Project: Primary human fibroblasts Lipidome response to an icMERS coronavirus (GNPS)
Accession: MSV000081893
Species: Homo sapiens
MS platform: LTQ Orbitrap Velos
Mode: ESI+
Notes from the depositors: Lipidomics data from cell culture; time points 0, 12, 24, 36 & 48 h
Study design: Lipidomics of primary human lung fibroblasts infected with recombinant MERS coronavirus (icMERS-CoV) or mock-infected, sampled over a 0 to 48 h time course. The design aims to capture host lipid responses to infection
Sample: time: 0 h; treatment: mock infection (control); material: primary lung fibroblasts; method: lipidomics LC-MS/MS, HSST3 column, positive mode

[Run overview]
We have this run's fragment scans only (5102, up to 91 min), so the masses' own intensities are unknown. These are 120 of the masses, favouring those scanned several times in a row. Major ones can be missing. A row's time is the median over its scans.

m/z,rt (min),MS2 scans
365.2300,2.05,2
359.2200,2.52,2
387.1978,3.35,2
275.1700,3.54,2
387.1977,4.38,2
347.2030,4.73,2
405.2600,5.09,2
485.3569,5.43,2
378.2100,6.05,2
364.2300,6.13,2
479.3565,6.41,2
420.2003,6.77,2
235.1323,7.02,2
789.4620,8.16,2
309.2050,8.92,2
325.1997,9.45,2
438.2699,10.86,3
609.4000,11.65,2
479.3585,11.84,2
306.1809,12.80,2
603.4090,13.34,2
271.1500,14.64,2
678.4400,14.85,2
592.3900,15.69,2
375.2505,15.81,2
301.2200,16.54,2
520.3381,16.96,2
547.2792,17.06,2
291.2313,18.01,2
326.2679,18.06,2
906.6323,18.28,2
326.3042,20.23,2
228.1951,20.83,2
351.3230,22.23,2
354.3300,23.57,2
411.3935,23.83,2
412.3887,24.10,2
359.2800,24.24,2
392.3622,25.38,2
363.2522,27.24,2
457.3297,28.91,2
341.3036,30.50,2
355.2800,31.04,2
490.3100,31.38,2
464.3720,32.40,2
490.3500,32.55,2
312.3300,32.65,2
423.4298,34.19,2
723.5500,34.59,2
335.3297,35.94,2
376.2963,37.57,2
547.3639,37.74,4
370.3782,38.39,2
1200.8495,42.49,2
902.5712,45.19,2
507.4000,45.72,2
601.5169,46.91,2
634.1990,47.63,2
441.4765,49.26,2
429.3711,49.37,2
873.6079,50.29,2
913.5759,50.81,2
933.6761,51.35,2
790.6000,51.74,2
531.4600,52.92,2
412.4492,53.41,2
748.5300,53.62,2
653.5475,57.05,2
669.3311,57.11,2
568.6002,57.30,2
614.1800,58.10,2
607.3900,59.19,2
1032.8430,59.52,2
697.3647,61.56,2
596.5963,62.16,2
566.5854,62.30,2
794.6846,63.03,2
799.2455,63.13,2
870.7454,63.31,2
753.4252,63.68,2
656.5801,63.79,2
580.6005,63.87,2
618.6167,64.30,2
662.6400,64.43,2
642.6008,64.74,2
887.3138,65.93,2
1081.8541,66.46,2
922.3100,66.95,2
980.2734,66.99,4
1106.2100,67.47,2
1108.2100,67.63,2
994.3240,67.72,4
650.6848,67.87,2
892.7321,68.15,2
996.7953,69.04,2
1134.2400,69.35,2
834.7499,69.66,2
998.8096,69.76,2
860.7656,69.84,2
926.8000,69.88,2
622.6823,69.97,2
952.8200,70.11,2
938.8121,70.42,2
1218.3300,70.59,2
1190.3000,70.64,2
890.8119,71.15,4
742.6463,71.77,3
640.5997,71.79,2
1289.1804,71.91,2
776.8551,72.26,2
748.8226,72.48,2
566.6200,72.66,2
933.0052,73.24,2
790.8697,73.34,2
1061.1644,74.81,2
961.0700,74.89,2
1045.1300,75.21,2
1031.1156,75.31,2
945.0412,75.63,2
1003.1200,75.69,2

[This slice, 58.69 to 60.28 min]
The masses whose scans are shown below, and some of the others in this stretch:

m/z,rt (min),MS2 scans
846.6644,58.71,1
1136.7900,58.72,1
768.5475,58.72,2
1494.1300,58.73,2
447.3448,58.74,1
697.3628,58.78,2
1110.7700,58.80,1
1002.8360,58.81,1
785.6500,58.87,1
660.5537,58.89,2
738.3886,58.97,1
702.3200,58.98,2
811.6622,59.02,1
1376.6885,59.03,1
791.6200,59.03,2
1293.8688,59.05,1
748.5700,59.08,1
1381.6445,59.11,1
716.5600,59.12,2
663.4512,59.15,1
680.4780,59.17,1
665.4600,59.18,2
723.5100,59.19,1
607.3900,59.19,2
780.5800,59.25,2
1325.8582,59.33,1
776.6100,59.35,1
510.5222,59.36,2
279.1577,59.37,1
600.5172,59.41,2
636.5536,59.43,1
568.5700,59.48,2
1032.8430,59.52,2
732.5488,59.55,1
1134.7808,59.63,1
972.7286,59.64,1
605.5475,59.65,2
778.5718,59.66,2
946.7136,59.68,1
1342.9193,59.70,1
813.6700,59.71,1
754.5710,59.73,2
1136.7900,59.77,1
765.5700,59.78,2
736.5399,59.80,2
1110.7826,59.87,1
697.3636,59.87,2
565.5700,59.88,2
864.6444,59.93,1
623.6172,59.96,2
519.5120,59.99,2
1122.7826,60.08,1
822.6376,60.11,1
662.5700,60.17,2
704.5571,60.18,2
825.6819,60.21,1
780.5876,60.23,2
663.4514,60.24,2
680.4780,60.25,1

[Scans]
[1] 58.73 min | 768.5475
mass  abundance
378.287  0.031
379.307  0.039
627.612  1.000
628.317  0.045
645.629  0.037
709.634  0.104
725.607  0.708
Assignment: Ion formula C41H80NNaO8P+; adduct and structure open. This scan alone may not settle the call. Much of the strong signal is not assigned to this ion.

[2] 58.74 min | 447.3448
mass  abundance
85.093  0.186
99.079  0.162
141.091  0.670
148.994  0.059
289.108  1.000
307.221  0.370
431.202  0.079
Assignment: Likely formula C28H46O4 ([M+H]+, ion C28H47O4+). Much of the strong signal is not assigned to this ion.

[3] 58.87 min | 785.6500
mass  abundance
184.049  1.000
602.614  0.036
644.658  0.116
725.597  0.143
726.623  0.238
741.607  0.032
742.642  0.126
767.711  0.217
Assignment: Probably SM 40:2;O2, C45H89N2O6P, as [M+H]+.
Assigned peaks:
  m/z 742.642 C44H89NO5P+ (HNCO lost)
  m/z 725.597 C42H82N2O5P+ (C3H8O lost)

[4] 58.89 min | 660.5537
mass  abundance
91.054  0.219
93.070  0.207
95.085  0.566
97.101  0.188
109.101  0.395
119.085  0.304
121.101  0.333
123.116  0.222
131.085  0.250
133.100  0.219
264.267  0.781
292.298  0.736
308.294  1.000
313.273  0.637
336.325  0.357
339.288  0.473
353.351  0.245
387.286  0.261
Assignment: Ion formula C41H74NO5+; adduct and structure open.
Assigned peaks:
  m/z 387.286 C25H39O3+
  m/z 339.288 C21H39O3+
  m/z 336.325 C22H42NO+
  m/z 313.273 C19H37O3+
  m/z 308.294 C20H38NO+
  m/z 292.298 C20H38N+
  m/z 264.267 C18H34N+
  m/z 133.100 C10H13+
  m/z 131.085 C10H11+
  m/z 123.116 C9H15+
  m/z 121.101 C9H13+
  m/z 119.085 C9H11+
  m/z 109.101 C8H13+
  m/z 97.101 C7H13+
  m/z 95.085 C7H11+
  m/z 93.070 C7H9+
  m/z 91.054 C7H7+

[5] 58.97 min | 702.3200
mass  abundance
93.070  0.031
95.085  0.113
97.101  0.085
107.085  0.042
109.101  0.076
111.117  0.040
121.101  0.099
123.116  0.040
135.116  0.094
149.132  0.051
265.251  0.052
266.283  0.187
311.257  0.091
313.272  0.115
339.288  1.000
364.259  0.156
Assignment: Small ions: 149.132 C11H17+, 135.116 C10H15+, 121.101 C9H13+, 109.101 C8H13+, 97.101 C7H13+, 95.085 C7H11+.

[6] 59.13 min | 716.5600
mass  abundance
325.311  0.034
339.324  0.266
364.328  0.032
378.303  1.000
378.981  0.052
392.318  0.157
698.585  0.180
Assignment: Best ion formula, uncertain: C40H79NO7P+. This scan alone may not settle the call.
Assigned peaks:
  m/z 339.324 C22H43O2+

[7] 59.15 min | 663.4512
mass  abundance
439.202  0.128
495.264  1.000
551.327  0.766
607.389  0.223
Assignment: [M+H]+ of C42H63O4P; probably Tris(2,4-di-tert-butylphenyl)phosphate, CC(C)(C)c1ccc(OP(=O)(Oc2ccc(C(C)(C)C)cc2C(C)(C)C)Oc2ccc(C(C)(C)C)cc2C(C)(C)C)c(C(C)(C)C)c1 or a near isomer.
Assigned peaks:
  m/z 607.389 C38H56O4P+ (C4H8 lost)
  m/z 551.327 C34H48O4P+
  m/z 495.264 C30H40O4P+
  m/z 439.202 C26H32O4P+
Possible structures for C42H63O4P [M+H]+ (probability):
  0.40 Tris(2,4-di-tert-butylphenyl)phosphate, CC(C)(C)c1ccc(OP(=O)(Oc2ccc(C(C)(C)C)cc2C(C)(C)C)Oc2ccc(C(C)(C)C)cc2C(C)(C)C)c(C(C)(C)C)c1
  0.04 tris(3,5-ditert-butylphenyl) phosphate, CC(C)(C)c1cc(OP(=O)(Oc2cc(C(C)(C)C)cc(C(C)(C)C)c2)Oc2cc(C(C)(C)C)cc(C(C)(C)C)c2)cc(C(C)(C)C)c1
  0.56 not listed

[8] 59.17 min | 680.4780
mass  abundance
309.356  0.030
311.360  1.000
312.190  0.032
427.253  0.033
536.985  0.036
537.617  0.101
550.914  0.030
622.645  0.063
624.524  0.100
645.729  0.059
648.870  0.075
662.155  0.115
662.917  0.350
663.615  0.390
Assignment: Ion formula C42H67NO4P+; adduct and structure open. This ion alone may not settle the call. Much of the strong signal is not assigned to this ion.

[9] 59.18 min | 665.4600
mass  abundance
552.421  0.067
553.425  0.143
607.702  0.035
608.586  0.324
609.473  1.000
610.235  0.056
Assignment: Best ion formula, uncertain: C42H64O4P+. The selected precursor is its M+2 isotope peak.

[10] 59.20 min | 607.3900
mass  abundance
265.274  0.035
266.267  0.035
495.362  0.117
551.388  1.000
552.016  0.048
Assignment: Best ion formula, uncertain: C38H56O4P+. This scan alone may not settle the call. Much of the strong signal is not assigned to this ion.

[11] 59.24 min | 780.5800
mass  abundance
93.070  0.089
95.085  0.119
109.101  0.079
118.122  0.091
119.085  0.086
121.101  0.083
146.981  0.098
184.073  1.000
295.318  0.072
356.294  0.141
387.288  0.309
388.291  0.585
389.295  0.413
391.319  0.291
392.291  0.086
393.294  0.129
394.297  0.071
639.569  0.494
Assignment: Small ions: 121.101 C9H13+, 119.085 C9H11+, 118.122 C6H16NO+, 109.101 C8H13+, 95.085 C7H11+, 93.070 C7H9+.

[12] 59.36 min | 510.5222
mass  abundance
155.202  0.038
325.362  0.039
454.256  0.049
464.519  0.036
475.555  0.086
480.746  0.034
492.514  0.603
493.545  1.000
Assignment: Best ion formula, uncertain: C33H68NO2+.

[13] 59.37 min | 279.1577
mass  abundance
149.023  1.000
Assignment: [M+H]+ of C16H22O4; a weak lead is Dibutyl phthalate, CCCCOC(=O)c1ccccc1C(=O)OCCCC or something close to it. Likely class: Benzene and substituted derivatives.
Assigned peaks:
  m/z 149.023 C8H5O3+

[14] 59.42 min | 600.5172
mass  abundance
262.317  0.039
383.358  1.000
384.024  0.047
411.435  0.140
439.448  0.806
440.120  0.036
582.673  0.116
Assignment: Ion formula C35H70NO6+; adduct and structure open. This scan alone may not settle the call.

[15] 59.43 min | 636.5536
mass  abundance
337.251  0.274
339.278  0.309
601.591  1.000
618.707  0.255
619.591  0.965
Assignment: Ion formula C39H74NO5+; adduct and structure open. This scan alone may not settle the call. Much of the strong signal is not assigned to this ion.

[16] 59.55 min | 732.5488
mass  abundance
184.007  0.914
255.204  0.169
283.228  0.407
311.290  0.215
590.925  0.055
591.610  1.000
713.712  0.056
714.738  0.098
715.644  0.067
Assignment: Best ion formula, uncertain: C40H79NO8P+. Much of the strong signal is not assigned to this ion.

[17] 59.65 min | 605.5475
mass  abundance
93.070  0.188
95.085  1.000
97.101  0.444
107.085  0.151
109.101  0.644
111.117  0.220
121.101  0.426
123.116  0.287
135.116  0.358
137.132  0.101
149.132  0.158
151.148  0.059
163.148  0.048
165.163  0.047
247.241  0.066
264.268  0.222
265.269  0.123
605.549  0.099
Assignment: Likely formula C39H74O5 ([M+H-H2O]+, ion C39H73O4+). Likely class: Glycerolipids.
Assigned peaks:
  m/z 605.549 precursor
  m/z 247.241 C18H31+
  m/z 165.163 C12H21+
  m/z 163.148 C12H19+
  m/z 151.148 C11H19+
  m/z 149.132 C11H17+
  m/z 137.132 C10H17+
  m/z 135.116 C10H15+
  m/z 123.116 C9H15+
  m/z 121.101 C9H13+
  m/z 111.117 C8H15+
  m/z 109.101 C8H13+
  m/z 107.085 C8H11+
  m/z 97.101 C7H13+
  m/z 95.085 C7H11+
  m/z 93.070 C7H9+

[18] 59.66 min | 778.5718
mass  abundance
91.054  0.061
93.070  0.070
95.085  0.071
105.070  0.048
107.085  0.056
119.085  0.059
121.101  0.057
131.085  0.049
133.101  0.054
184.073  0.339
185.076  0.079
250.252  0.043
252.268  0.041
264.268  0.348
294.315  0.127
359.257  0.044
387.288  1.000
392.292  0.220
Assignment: Ion formula C45H81NO7P+; adduct and structure open. Likely class: Glycerophospholipids.
Assigned peaks:
  m/z 387.288 C25H39O3+
  m/z 359.257 C23H35O3+
  m/z 294.315 C20H40N+
  m/z 264.268 C18H34N+
  m/z 252.268 C17H34N+
  m/z 250.252 C17H32N+
  m/z 184.073 C5H15NO4P+
  m/z 133.101 C10H13+
  m/z 131.085 C10H11+
  m/z 121.101 C9H13+
  m/z 119.085 C9H11+
  m/z 107.085 C8H11+
  m/z 105.070 C8H9+
  m/z 95.085 C7H11+
  m/z 93.070 C7H9+
  m/z 91.054 C7H7+

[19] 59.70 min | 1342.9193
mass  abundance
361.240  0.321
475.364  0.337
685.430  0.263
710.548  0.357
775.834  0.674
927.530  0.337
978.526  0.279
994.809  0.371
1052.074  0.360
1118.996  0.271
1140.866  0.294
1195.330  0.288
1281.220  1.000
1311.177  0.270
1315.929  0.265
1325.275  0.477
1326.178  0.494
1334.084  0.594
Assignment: Best ion formula, uncertain: C84H130NO8P2+. This ion alone may not settle the call. Much of the strong signal is not assigned to this ion.

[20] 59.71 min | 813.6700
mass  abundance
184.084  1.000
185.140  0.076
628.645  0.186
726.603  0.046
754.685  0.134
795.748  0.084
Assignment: Tentatively the lipid SM 42:3;O2 (C47H91N2O6P, [M+H]+). The selected precursor is its M+2 isotope peak.

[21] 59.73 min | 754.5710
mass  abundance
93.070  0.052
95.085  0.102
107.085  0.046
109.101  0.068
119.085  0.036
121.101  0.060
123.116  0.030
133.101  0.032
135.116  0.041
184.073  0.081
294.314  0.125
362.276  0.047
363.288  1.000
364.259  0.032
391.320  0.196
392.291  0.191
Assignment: Ion formula C43H81NO7P+; adduct and structure open. Likely class: Glycerophospholipids.
Assigned peaks:
  m/z 391.320 C25H43O3+
  m/z 363.288 C23H39O3+
  m/z 294.314 C20H40N+
  m/z 184.073 C5H15NO4P+
  m/z 135.116 C10H15+
  m/z 121.101 C9H13+
  m/z 109.101 C8H13+
  m/z 107.085 C8H11+
  m/z 95.085 C7H11+
  m/z 93.070 C7H9+

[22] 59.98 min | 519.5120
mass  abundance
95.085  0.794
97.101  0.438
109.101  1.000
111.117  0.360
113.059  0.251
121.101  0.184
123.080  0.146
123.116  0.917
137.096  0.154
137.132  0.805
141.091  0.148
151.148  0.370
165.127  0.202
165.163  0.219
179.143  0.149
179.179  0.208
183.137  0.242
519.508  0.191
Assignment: Best ion formula, uncertain: C35H67O2+.
Assigned peaks:
  m/z 519.508 precursor
  m/z 183.137 C11H19O2+
  m/z 179.179 C13H23+
  m/z 179.143 C12H19O+
  m/z 165.163 C12H21+
  m/z 165.127 C11H17O+
  m/z 151.148 C11H19+
  m/z 141.091 C8H13O2+
  m/z 137.132 C10H17+
  m/z 137.096 C9H13O+
  m/z 123.116 C9H15+
  m/z 123.080 C8H11O+
  m/z 121.101 C9H13+
  m/z 113.059 C6H9O2+
  m/z 111.117 C8H15+
  m/z 109.101 C8H13+
  m/z 97.101 C7H13+
  m/z 95.085 C7H11+

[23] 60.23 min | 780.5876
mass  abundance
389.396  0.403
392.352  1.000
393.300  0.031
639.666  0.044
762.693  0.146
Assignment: Best ion formula, uncertain: C45H83NO7P+. Likely class: Glycerophospholipids.
Assigned peaks:
  m/z 392.352 C25H46NO2+

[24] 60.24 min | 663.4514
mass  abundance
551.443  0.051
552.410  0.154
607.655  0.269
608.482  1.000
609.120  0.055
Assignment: Ion formula C42H64O4P+; adduct and structure open. This scan alone may not settle the call.

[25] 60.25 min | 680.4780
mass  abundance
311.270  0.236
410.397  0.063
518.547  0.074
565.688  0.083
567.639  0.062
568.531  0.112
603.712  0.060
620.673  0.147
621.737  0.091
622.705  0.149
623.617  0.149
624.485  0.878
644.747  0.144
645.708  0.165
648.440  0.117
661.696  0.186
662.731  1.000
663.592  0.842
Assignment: Ion formula C42H67NO4P+; adduct and structure open. This ion alone may not settle the call.

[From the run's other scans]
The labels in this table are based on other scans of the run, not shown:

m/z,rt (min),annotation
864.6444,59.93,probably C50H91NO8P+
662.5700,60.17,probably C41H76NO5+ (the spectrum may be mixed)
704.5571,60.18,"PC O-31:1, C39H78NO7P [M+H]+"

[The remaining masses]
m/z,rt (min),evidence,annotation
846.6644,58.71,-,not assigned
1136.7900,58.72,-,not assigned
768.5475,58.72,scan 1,probably C41H80NNaO8P+ (the spectrum may be mixed)
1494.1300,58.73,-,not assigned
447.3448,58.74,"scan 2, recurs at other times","probably C28H46O4 [M+H]+ (the spectrum may be mixed) (perhaps background, or a peak's tail)"
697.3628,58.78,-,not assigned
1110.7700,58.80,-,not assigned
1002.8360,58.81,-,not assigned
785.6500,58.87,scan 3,"likely SM 40:2;O2, C45H89N2O6P [M+H]+"
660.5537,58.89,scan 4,C41H74NO5+
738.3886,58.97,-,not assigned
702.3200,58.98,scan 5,not assigned
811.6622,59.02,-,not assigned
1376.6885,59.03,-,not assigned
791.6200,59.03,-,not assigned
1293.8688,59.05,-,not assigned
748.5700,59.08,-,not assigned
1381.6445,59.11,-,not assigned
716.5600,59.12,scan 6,tentatively C40H79NO7P+
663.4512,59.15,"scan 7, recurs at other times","likely Tris(2,4-di-tert-butylphenyl)phosphate or an isomer, C42H63O4P [M+H]+, usually a lab contaminant (perhaps background, or a peak's tail)"
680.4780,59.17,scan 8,probably C42H67NO4P+ (the spectrum may be mixed)
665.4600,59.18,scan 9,perhaps an isotope peak of C42H64O4P+
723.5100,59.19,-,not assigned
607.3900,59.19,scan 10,tentatively C38H56O4P+ (the spectrum may be mixed)
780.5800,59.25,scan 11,not assigned
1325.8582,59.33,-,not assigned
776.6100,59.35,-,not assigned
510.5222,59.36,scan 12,tentatively C33H68NO2+
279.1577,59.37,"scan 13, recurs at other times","tentatively Dibutyl phthalate or an isomer, C16H22O4 [M+H]+, usually a lab contaminant (perhaps background, or a peak's tail)"
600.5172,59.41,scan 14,probably C35H70NO6+
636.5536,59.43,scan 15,probably C39H74NO5+ (the spectrum may be mixed)
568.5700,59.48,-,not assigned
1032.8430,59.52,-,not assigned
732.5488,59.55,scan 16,tentatively C40H79NO8P+ (the spectrum may be mixed)
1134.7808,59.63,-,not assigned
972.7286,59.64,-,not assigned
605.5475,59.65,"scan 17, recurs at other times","probably C39H74O5 [M+H-H2O]+ (perhaps background, or a peak's tail)"
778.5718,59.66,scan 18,C45H81NO7P+
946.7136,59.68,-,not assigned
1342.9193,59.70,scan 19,tentatively C84H130NO8P2+ (the spectrum may be mixed)
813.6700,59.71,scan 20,perhaps an isotope peak of C47H92N2O6P+
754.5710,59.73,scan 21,C43H81NO7P+
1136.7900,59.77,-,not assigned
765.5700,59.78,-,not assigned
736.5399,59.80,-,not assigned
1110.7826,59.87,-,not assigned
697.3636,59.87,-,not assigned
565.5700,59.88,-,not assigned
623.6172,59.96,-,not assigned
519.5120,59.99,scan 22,tentatively C35H67O2+
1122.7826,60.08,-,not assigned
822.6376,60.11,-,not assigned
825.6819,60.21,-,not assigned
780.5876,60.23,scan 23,tentatively C45H83NO7P+
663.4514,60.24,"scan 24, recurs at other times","probably C42H64O4P+ (perhaps background, or a peak's tail)"
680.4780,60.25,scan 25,probably C42H67NO4P+